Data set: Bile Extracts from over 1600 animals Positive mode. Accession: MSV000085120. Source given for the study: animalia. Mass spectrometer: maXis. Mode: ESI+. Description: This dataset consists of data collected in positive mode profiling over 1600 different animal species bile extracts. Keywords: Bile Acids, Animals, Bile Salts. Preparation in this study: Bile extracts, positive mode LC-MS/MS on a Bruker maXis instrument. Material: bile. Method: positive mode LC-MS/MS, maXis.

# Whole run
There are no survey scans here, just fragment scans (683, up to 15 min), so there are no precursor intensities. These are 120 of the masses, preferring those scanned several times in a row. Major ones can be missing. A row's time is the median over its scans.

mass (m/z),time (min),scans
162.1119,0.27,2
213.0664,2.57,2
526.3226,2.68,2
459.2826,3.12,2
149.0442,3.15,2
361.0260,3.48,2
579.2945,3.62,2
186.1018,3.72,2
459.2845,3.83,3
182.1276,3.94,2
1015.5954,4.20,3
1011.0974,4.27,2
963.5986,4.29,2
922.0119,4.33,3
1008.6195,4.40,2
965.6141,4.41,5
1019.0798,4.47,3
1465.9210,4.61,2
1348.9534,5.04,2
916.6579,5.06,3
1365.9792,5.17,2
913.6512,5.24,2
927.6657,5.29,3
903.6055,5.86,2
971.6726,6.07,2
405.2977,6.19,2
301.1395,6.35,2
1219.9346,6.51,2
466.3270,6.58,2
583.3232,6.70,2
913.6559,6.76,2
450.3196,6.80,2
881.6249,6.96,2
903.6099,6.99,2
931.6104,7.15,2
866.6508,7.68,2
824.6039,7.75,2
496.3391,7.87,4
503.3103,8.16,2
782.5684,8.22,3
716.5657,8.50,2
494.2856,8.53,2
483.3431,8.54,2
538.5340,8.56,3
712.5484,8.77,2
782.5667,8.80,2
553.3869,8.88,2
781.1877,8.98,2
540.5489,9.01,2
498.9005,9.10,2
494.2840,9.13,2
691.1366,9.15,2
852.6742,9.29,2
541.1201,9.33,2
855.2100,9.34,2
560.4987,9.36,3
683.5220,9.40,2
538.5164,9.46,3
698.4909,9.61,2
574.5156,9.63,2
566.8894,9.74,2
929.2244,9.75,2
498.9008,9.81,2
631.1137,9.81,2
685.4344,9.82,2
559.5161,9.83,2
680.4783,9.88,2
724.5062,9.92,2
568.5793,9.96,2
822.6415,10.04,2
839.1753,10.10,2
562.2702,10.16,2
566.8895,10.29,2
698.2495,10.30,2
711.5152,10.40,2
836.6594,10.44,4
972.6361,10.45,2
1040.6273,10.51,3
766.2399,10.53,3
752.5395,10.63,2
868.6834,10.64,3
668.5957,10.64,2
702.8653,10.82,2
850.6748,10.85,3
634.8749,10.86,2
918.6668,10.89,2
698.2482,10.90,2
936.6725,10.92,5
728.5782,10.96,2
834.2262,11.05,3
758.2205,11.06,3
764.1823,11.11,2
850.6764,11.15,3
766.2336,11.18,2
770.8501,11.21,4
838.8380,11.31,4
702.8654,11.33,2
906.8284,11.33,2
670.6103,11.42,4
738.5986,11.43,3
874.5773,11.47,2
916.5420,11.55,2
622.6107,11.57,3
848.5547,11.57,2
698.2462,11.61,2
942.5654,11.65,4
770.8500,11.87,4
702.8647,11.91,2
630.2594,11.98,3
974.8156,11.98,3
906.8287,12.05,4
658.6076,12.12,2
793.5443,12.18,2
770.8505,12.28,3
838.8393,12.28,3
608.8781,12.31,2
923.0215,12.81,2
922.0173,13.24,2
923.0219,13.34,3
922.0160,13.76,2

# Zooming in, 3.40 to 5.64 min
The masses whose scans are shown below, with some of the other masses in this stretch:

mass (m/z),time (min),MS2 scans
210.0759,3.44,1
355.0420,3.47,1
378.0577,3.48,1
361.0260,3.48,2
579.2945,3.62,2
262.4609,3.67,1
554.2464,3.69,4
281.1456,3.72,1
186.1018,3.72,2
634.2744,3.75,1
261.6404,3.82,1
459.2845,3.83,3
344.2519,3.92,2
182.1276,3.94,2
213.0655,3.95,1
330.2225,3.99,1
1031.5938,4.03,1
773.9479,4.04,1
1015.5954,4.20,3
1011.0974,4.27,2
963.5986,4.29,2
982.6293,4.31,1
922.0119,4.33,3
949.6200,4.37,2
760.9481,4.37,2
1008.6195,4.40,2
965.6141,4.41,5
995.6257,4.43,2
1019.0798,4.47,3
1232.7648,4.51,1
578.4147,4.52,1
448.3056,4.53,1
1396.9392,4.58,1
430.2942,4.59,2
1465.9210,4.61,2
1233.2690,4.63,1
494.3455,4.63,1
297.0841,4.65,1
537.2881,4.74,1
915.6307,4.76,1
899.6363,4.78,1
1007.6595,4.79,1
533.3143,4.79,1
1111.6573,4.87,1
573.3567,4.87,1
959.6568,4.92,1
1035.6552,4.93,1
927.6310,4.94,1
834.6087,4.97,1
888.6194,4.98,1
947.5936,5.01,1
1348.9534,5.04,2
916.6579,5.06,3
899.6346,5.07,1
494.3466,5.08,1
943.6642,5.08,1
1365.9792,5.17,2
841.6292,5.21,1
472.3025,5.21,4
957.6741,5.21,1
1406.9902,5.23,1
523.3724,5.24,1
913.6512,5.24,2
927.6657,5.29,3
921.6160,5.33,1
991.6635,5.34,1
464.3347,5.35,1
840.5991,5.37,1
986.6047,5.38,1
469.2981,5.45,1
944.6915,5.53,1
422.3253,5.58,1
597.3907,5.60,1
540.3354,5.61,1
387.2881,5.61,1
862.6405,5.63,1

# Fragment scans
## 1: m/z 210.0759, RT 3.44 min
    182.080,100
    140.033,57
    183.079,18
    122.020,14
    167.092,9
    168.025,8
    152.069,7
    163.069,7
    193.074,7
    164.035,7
Likely formula C10H11NO4 ([M+H]+, ion C10H12NO4+). Confidence 0.95.
Candidates for C10H11NO4 [M+H]+, with the chance of each: 5-propoxycarbonylpyridine-2-carboxylic acid, CCCOC(=O)c1ccc(C(=O)O)nc1 (in silico) (0.09) | 6-propoxycarbonylpyridine-3-carboxylic acid, CCCOC(=O)c1ccc(C(=O)O)cn1 (0.05) | other (0.86)
Annotated peaks: 140.033 C6H6NO3+ (loss of C4H6O) | 152.069 C8H10NO2+ (loss of C2H2O2) | 164.035 C8H6NO3+ (loss of C2H6O) | 182.080 C9H12NO3+ (loss of CO)

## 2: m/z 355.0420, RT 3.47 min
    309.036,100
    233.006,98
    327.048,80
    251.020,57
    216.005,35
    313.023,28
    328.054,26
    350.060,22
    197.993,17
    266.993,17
Neutral losses: CO to 327.048, CH2O2 to 309.036. No formula scored well. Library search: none.

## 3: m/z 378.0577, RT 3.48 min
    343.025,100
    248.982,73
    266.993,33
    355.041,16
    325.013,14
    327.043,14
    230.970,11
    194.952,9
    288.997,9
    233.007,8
Formula candidates: C12H16N3O9S+, score 0.26. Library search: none.

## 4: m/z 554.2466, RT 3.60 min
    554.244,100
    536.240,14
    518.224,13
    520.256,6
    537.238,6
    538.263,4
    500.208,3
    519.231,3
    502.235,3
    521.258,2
Neutral losses: H2S to 520.256, 2 H2O to 518.224. No formula scored well. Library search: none.

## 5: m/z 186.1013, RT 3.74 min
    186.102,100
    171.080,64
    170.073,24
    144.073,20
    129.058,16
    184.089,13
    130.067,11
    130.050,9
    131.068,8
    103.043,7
Ion formula C11H12N3+; adduct and structure open. This scan alone may not settle the call.

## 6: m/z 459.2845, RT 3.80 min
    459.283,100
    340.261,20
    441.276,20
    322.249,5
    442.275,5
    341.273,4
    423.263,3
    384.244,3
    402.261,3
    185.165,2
Neutral losses: H2O to 441.276, 2 H2O to 423.263. Formula candidates: C26H39N2O5+, score 0.83. Top candidate: [M+H]+ of C26H38N2O5. Assuming C26H39N2O5+: assigned ions: 441.276 C26H37N2O4+, 423.263 C26H35N2O3+, 402.261 C24H36NO4+, 340.261 C23H34NO+, 185.165 C10H21N2O+. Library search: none.

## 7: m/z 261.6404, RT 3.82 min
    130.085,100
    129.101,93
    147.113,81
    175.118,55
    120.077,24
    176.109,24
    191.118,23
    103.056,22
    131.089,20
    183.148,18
No formula scored well. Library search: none.

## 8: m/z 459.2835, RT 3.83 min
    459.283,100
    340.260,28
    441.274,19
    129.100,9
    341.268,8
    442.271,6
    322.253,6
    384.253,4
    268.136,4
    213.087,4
Neutral losses: H2O to 441.274, C2H5NO2 to 384.253. No formula scored well. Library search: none.

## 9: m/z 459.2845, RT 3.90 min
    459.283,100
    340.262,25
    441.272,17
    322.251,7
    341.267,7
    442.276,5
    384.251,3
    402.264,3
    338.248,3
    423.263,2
Neutral losses: H2O to 441.272, C2H5NO2 to 384.251. Formula candidates: C26H39N2O5+, score 0.82. Top candidate: [M+H]+ of C26H38N2O5. Assuming C26H39N2O5+: fragment formulas: 441.272 C26H37N2O4+, 423.263 C26H35N2O3+, 402.264 C24H36NO4+, 384.251 C24H34NO3+, 340.262 C23H34NO+, 338.248 C23H32NO+, 322.251 C23H32N+. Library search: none.

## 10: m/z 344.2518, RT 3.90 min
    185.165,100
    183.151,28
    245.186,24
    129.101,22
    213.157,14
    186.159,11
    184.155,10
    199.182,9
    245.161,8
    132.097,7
Best ion formula, uncertain: C17H34N3O4+. Confidence 0.68.
Candidates for C17H33N3O4 [M+H]+, with the chance of each: Val-Ile-Ile, CCC(C)C(NC(=O)C(NC(=O)C(N)C(C)C)C(C)CC)C(=O)O (0.23) | Val-Leu-Ile, CCC(C)C(NC(=O)C(CC(C)C)NC(=O)C(N)C(C)C)C(=O)O (0.15) | Val-Ile-Leu, CCC(C)C(NC(=O)C(N)C(C)C)C(=O)NC(CC(C)C)C(=O)O (0.06) | other (0.56)
Annotated peaks: 129.101 C6H13N2O+ | 185.165 C10H21N2O+ (loss of C7H13NO3) | 186.159 C9H20N3O+ (loss of C8H14O3) | 213.157 C11H21N2O2+ (loss of C6H13NO2) | 245.186 C12H25N2O3+ (loss of C5H9NO)

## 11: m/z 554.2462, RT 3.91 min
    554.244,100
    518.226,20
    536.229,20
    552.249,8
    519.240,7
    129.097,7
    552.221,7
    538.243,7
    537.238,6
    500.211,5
Neutral losses: 2 H2O to 518.226, 3 H2O to 500.211. No formula scored well. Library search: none.

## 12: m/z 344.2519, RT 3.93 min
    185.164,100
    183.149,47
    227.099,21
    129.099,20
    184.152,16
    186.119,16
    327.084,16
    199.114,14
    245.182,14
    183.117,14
Best ion formula, uncertain: C17H34N3O4+. This scan alone may not settle the call. Confidence 0.75.
Candidates for C17H33N3O4 [M+H]+, with the chance of each: Val-Ile-Ile, CCC(C)C(NC(=O)C(NC(=O)C(N)C(C)C)C(C)CC)C(=O)O (0.15) | Val-Ile-Leu, CCC(C)C(NC(=O)C(N)C(C)C)C(=O)NC(CC(C)C)C(=O)O (0.09) | Val-Leu-Ile, CCC(C)C(NC(=O)C(CC(C)C)NC(=O)C(N)C(C)C)C(=O)O (0.04) | Leu-Val-Ile, CCC(C)C(NC(=O)C(NC(=O)C(N)CC(C)C)C(C)C)C(=O)O (0.03) | other (0.69)
Annotated peaks: 183.117 C14H15+ | 183.149 C10H19N2O+ (loss of C7H15NO3) | 185.164 C10H21N2O+ (loss of C7H13NO3)

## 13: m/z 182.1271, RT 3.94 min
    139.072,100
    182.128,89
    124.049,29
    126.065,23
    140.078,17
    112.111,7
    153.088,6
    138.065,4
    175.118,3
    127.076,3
Likely formula C9H15N3O ([M+H]+, ion C9H16N3O+). Confidence 0.95.
Annotated peaks: 112.111 C7H14N+ (loss of C2H2N2O) | 124.049 C5H6N3O+ (loss of C4H10) | 126.065 C5H8N3O+ (loss of C4H8) | 138.065 C6H8N3O+ (loss of C3H8) | 182.128 C9H16N3O+ (precursor)

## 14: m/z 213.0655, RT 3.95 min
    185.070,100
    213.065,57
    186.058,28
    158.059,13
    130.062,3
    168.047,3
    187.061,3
[M+H]+ of 2-Amino-3H-phenoxazin-3-one (C12H8N2O2); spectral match. Nc1cc2nc3ccccc3oc-2cc1=O Isomers are not excluded.
Annotated peaks: 158.059 C10H8NO+ (loss of C2HNO) | 185.070 C11H9N2O+ (loss of CO) | 213.065 C12H9N2O2+ (precursor)

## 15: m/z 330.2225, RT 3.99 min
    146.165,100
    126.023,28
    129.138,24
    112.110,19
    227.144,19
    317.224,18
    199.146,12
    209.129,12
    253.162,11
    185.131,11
Small ions: 146.165 C7H20N3+, 129.138 C7H17N2+, 112.110 C7H14N+. No formula scored well. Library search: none.

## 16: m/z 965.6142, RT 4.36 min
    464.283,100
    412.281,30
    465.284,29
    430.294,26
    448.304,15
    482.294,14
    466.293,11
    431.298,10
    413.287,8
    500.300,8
Likely formula C27H46O5S ([2M+H]+, ion C54H93O10S2+). Another ion of the same compound would help confirm this. Confidence 0.78.

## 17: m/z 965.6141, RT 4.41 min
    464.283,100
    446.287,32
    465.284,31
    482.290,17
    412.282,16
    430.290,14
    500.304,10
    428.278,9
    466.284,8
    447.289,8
Likely formula C27H46O5S ([2M+H]+, ion C54H93O10S2+). Another ion of the same compound would help confirm this. Confidence 0.72.

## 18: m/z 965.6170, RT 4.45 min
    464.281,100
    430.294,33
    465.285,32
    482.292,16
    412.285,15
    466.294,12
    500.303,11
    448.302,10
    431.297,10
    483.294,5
Likely formula C27H46O5S ([2M+H]+, ion C54H93O10S2+). Another ion of the same compound would help confirm this. Confidence 0.83.

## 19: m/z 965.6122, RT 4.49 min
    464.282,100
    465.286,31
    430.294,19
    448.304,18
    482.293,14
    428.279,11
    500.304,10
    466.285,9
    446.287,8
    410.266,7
Best ion formula, uncertain: C54H93O10S2+. Another ion of the same compound would help confirm this. Confidence 0.73.

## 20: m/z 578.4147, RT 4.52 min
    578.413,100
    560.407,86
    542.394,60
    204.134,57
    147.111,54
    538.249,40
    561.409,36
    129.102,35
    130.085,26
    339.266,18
Likely formula C32H55N3O6 ([M+H]+, ion C32H56N3O6+). Confidence 0.96. Likely class: Steroids and steroid derivatives.
Candidates for C32H55N3O6 [M+H]+, with the chance of each: CC(CCC(=O)NCC(=O)NC(CCCCN)C(=O)O)C1CCC2C3CCC4CC(O)CCC4(C)C3CC(O)C12C (0.20) | CC(CCC(=O)NCC(=O)NC(CCCCN)C(=O)O)C1CCC2C3CC(O)C4CC(O)CCC4(C)C3CCC12C (in silico) (0.07) | CC(CCC(=O)NCC(=O)NC(CCCCN)C(=O)O)C1CCC2C3C(O)CC4CC(O)CCC4(C)C3CCC12C (in silico) (0.05) | other (0.68)
Annotated peaks: 129.102 C6H13N2O+ | 130.085 C6H12NO2+ | 147.111 C6H15N2O2+ | 204.134 C8H18N3O3+ | 542.394 C32H52N3O4+ (loss of 2 H2O) | 560.407 C32H54N3O5+ (loss of H2O) | 578.413 C32H56N3O6+ (precursor)

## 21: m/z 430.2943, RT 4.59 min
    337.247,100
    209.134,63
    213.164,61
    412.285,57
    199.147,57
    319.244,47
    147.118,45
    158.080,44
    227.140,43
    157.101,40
Ion formula C26H40NO4+; adduct and structure open. Confidence 1.00.
Annotated peaks: 147.118 C11H15+ | 157.101 C12H13+ | 158.080 C7H12NO3+ | 199.147 C15H19+ | 213.164 C16H21+ | 227.140 C16H19O+ | 319.244 C24H31+ | 412.285 C26H38NO3+ (loss of H2O)

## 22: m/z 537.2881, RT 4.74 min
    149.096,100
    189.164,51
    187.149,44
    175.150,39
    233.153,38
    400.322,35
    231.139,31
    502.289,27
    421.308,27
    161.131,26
Ion formula C27H46NaO7S+; adduct and structure open. Another ion of the same compound would help confirm this. Confidence 0.91.
Annotated peaks: 149.096 C10H13O+ | 175.150 C10H23S+ | 189.164 C14H21+ | 233.153 C15H21O2+

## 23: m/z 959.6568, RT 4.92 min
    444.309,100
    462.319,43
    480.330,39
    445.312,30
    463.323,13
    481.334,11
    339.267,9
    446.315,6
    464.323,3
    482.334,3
Ion formula C54H91N2O12+; adduct and structure open. Confidence 0.92. Likely class: Steroids and steroid derivatives.
Annotated peaks: 339.267 C24H35O+ | 444.309 C27H42NO4+ | 462.319 C27H44NO5+ | 480.330 C27H46NO6+

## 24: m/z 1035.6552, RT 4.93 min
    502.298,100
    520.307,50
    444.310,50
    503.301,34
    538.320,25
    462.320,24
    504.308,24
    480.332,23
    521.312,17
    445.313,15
Likely formula C28H46N2O6 ([2M+Na]+, ion C56H92N4NaO12+). Another ion of the same compound would help confirm this. Confidence 0.78.

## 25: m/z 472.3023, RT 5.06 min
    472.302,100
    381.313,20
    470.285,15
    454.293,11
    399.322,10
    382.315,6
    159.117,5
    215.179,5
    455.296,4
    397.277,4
Likely formula C26H43NO5 ([M+Na]+, ion C26H43NNaO5+). This scan alone may not settle the call. Confidence 0.73.
Candidates for C26H43NO5 [M+Na]+, with the chance of each: glycodeoxycholic acid, CC(CCC(=O)NCC(=O)O)C1CCC2C3CCC4CC(O)CCC4(C)C3CC(O)C12C (0.26) | other (0.74)
Annotated peaks: 159.117 C12H15+ | 215.179 C16H23+ | 381.313 C25H42NaO+ (loss of CHNO4) | 454.293 C26H41NNaO4+ (loss of H2O) | 472.302 C26H43NNaO5+ (precursor)

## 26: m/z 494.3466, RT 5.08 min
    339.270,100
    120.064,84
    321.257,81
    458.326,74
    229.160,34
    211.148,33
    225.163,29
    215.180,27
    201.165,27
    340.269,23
Thr-DCA, C28H47NO6, [M+H]+, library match (level 2). SMILES CC(O)C(NC(=O)CCC(C)C1CCC2C3CCC4CC(O)CCC4(C)C3CC(O)C12C)C(=O)O Regioisomers cannot be ruled out by MS2.
Annotated peaks: 120.064 C4H10NO3+ | 201.165 C15H21+ | 211.148 C16H19+ | 215.180 C16H23+ | 225.163 C17H21+ | 229.160 C16H21O+ | 458.326 C28H44NO4+ (loss of 2 H2O)

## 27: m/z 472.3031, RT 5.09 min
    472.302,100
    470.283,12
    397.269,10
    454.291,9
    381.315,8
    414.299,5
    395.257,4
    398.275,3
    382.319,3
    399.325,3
Best ion formula, uncertain: C26H43NNaO5+. Confidence 0.87. Likely class: Steroids and steroid derivatives.
Annotated peaks: 381.315 C25H42NaO+ (loss of CHNO4) | 397.269 C24H38NaO3+ (loss of C2H5NO2) | 454.291 C26H41NNaO4+ (loss of H2O) | 472.302 C26H43NNaO5+ (precursor)

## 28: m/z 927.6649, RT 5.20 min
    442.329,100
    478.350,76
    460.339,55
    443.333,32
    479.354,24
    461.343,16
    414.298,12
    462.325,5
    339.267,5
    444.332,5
Best ion formula, uncertain: C54H91N2O10+. Another ion of the same compound would help confirm this. Confidence 0.73.
Annotated peaks: 339.267 C24H35O+ | 414.298 C26H40NO3+ | 442.329 C28H44NO3+ | 460.339 C28H46NO4+ | 478.350 C28H48NO5+

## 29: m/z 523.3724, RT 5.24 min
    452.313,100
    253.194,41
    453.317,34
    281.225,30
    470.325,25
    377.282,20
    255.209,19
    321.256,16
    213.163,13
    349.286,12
Best ion formula, uncertain: C29H51N2O6+. Confidence 0.80. Likely class: Steroids and steroid derivatives.
Annotated peaks: 213.163 C16H21+ | 253.194 C19H25+ | 255.209 C19H27+ | 281.225 C21H29+ | 377.282 C27H37O+ | 452.313 C29H42NO3+ | 470.325 C29H44NO4+ (loss of 2 H2O + NH3)

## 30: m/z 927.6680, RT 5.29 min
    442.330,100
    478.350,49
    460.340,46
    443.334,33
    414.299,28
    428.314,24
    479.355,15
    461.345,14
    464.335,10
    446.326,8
Best ion formula, uncertain: C54H91N2O10+. This scan alone may not settle the call. Confidence 0.87.
Candidates for C27H45NO5 [2M+H]+, with the chance of each: COC(=O)CNC(=O)CCC(C)C1CCC2C3C(O)CC4CC(O)CCC4(C)C3CCC12C (0.11) | Sarcoursodeoxycholic acid, CC(CCC(=O)N(C)CC(=O)O)C1CCC2C3C(O)CC4CC(O)CCC4(C)C3CCC12C (0.08) | Ala-HDCA, CC(NC(=O)CCC(C)C1CCC2C3CC(O)C4CC(O)CCC4(C)C3CCC12C)C(=O)O (in silico) (0.05) | Alanine conjugated chenodeoxycholic acid, CC(NC(=O)CCC(C)C1CCC2C3C(O)CC4CC(O)CCC4(C)C3CCC12C)C(=O)O (0.04) | other (0.72)
Annotated peaks: 414.299 C26H40NO3+ | 428.314 C27H42NO3+ | 442.330 C28H44NO3+ | 446.326 C27H44NO4+ | 460.340 C28H46NO4+ | 464.335 C27H46NO5+ | 478.350 C28H48NO5+

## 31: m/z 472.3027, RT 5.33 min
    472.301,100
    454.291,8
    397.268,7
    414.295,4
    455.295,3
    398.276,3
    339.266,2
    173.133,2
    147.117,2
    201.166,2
Likely glycodeoxycholic acid, CC(CCC(=O)NCC(=O)O)C1CCC2C3CCC4CC(O)CCC4(C)C3CC(O)C12C (C26H43NO5, [M+Na]+). Confidence 0.81. Likely class: Steroids and steroid derivatives.
Candidates for C26H43NO5 [M+Na]+, with the chance of each: glycodeoxycholic acid, CC(CCC(=O)NCC(=O)O)C1CCC2C3CCC4CC(O)CCC4(C)C3CC(O)C12C (0.81) | Glycoursodeoxycholic acid, CC(CCC(=O)NCC(=O)O)C1CCC2C3C(O)CC4CC(O)CCC4(C)C3CCC12C (0.04) | other (0.15)
Annotated peaks: 147.117 C11H15+ | 173.133 C13H17+ | 397.268 C24H38NaO3+ (loss of C2H5NO2) | 454.291 C26H41NNaO4+ (loss of H2O) | 472.301 C26H43NNaO5+ (precursor)

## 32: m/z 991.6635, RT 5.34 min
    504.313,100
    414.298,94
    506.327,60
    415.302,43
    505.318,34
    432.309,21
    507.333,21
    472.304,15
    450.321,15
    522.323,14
Best ion formula, uncertain: C56H88N8NaO6+. Another ion of the same compound would help confirm this. Confidence 0.59.

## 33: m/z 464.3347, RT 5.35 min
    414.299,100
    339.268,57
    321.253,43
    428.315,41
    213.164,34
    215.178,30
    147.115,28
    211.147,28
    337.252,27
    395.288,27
Ion formula C27H46NO5+; adduct and structure open. Confidence 1.00. Likely class: Steroids and steroid derivatives.
Annotated peaks: 147.115 C11H15+ | 211.147 C16H19+ | 213.164 C16H21+ | 215.178 C16H23+ | 321.253 C24H33+ | 337.252 C24H33O+ | 339.268 C24H35O+ | 414.299 C26H40NO3+ | 428.315 C27H42NO3+ (loss of 2 H2O)

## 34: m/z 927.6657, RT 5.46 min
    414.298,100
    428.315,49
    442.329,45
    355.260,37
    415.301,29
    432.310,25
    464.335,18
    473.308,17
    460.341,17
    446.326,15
Ion formula C54H91N2O10+; adduct and structure open. This scan alone may not settle the call. Confidence 0.95.
Candidates for C27H45NO5 [2M+H]+, with the chance of each: COC(=O)CNC(=O)CCC(C)C1CCC2C3C(O)CC4CC(O)CCC4(C)C3CCC12C (0.12) | Sarcoursodeoxycholic acid, CC(CCC(=O)N(C)CC(=O)O)C1CCC2C3C(O)CC4CC(O)CCC4(C)C3CCC12C (0.09) | Ala-HDCA, CC(NC(=O)CCC(C)C1CCC2C3CC(O)C4CC(O)CCC4(C)C3CCC12C)C(=O)O (in silico) (0.06) | Alanine conjugated chenodeoxycholic acid, CC(NC(=O)CCC(C)C1CCC2C3C(O)CC4CC(O)CCC4(C)C3CCC12C)C(=O)O (0.05) | other (0.68)
Annotated peaks: 414.298 C26H40NO3+ | 428.315 C27H42NO3+ | 432.310 C26H42NO4+ | 442.329 C28H44NO3+ | 446.326 C27H44NO4+ | 460.341 C28H46NO4+ | 464.335 C27H46NO5+

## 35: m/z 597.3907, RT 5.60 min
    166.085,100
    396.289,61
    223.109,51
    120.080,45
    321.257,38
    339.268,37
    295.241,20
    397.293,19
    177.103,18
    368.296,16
Likely formula C35H52N2O6 ([M+H]+, ion C35H53N2O6+). Confidence 0.98. Likely class: Steroids and steroid derivatives.
Candidates for C35H52N2O6 [M+H]+, with the chance of each: CC(CCC(=O)NCC(=O)NC(Cc1ccccc1)C(=O)O)C1CCC2C3CCC4CC(O)CCC4(C)C3CC(O)C12C (in silico) (0.16) | CC(CCC(=O)NCC(=O)NC(Cc1ccccc1)C(=O)O)C1CCC2C3C(O)CC4CC(O)CCC4(C)C3CCC12C (in silico) (0.04) | other (0.80)
Annotated peaks: 120.080 C8H10N+ | 166.085 C9H12NO2+ | 177.103 C10H13N2O+ | 295.241 C22H31+ | 321.257 C24H33+ | 339.268 C24H35O+ | 368.296 C25H38NO+ | 396.289 C26H38NO2+

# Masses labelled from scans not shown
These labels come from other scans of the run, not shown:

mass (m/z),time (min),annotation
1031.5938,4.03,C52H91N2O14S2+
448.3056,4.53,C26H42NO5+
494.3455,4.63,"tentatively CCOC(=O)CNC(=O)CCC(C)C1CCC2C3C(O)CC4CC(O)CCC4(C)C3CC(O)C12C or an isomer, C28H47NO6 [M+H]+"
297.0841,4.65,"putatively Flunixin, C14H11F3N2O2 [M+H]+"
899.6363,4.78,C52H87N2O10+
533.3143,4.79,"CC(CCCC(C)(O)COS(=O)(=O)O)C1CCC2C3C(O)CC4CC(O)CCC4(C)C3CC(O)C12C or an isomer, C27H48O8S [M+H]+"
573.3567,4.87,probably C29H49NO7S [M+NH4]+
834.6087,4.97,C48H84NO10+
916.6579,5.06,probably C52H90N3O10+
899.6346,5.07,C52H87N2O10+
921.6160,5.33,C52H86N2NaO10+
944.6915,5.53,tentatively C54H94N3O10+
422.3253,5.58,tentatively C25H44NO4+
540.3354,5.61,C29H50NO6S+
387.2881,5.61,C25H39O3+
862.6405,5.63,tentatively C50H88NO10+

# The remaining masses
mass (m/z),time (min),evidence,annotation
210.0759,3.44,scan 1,probably C10H11NO4 [M+H]+
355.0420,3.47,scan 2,no label
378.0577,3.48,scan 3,no label
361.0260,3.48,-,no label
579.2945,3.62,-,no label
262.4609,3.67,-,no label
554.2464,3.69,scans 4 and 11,no label
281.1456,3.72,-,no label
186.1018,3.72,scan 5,probably C11H12N3+
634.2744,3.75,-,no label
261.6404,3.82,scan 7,no label
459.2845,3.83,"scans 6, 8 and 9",no label
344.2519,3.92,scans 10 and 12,tentatively C17H34N3O4+
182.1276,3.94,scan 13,probably C9H15N3O [M+H]+
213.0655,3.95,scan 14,"putatively 2-Amino-3H-phenoxazin-3-one, C12H8N2O2 [M+H]+"
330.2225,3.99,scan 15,no label
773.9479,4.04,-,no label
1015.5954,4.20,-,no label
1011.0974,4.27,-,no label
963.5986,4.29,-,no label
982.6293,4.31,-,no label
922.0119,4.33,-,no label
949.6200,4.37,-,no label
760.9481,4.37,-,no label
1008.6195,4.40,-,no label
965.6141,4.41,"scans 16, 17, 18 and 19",probably C27H46O5S [2M+H]+
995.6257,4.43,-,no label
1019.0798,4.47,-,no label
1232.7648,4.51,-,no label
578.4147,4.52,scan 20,probably C32H55N3O6 [M+H]+
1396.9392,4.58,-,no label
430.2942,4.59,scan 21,C26H40NO4+
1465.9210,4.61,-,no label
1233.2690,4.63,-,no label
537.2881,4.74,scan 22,probably C27H46NaO7S+
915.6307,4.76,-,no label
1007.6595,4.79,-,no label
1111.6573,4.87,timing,probably [2M+H]+ of the molecule that gives 573.3567 (C29H49NO7S)
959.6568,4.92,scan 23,C54H91N2O12+
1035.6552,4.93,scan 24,probably C28H46N2O6 [2M+Na]+
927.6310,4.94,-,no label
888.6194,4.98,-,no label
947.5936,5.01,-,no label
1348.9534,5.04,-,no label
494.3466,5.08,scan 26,"putatively Thr-DCA, C28H47NO6 [M+H]+"
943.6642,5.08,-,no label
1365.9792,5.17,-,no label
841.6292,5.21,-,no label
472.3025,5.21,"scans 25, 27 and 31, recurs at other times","likely glycodeoxycholic acid, C26H43NO5 [M+Na]+ (perhaps background, or a peak's tail)"
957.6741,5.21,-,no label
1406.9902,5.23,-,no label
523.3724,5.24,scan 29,tentatively C29H51N2O6+
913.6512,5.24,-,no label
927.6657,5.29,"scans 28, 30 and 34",tentatively C54H91N2O10+
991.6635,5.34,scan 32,tentatively C56H88N8NaO6+
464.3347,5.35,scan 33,C27H46NO5+
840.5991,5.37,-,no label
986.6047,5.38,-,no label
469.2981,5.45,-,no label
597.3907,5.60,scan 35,probably C35H52N2O6 [M+H]+

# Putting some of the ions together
- At 4.87 min, 2 masses probably come from one molecule, C29H49NO7S: 573.3567 [M+NH4]+ and 1111.6573 [2M+H]+.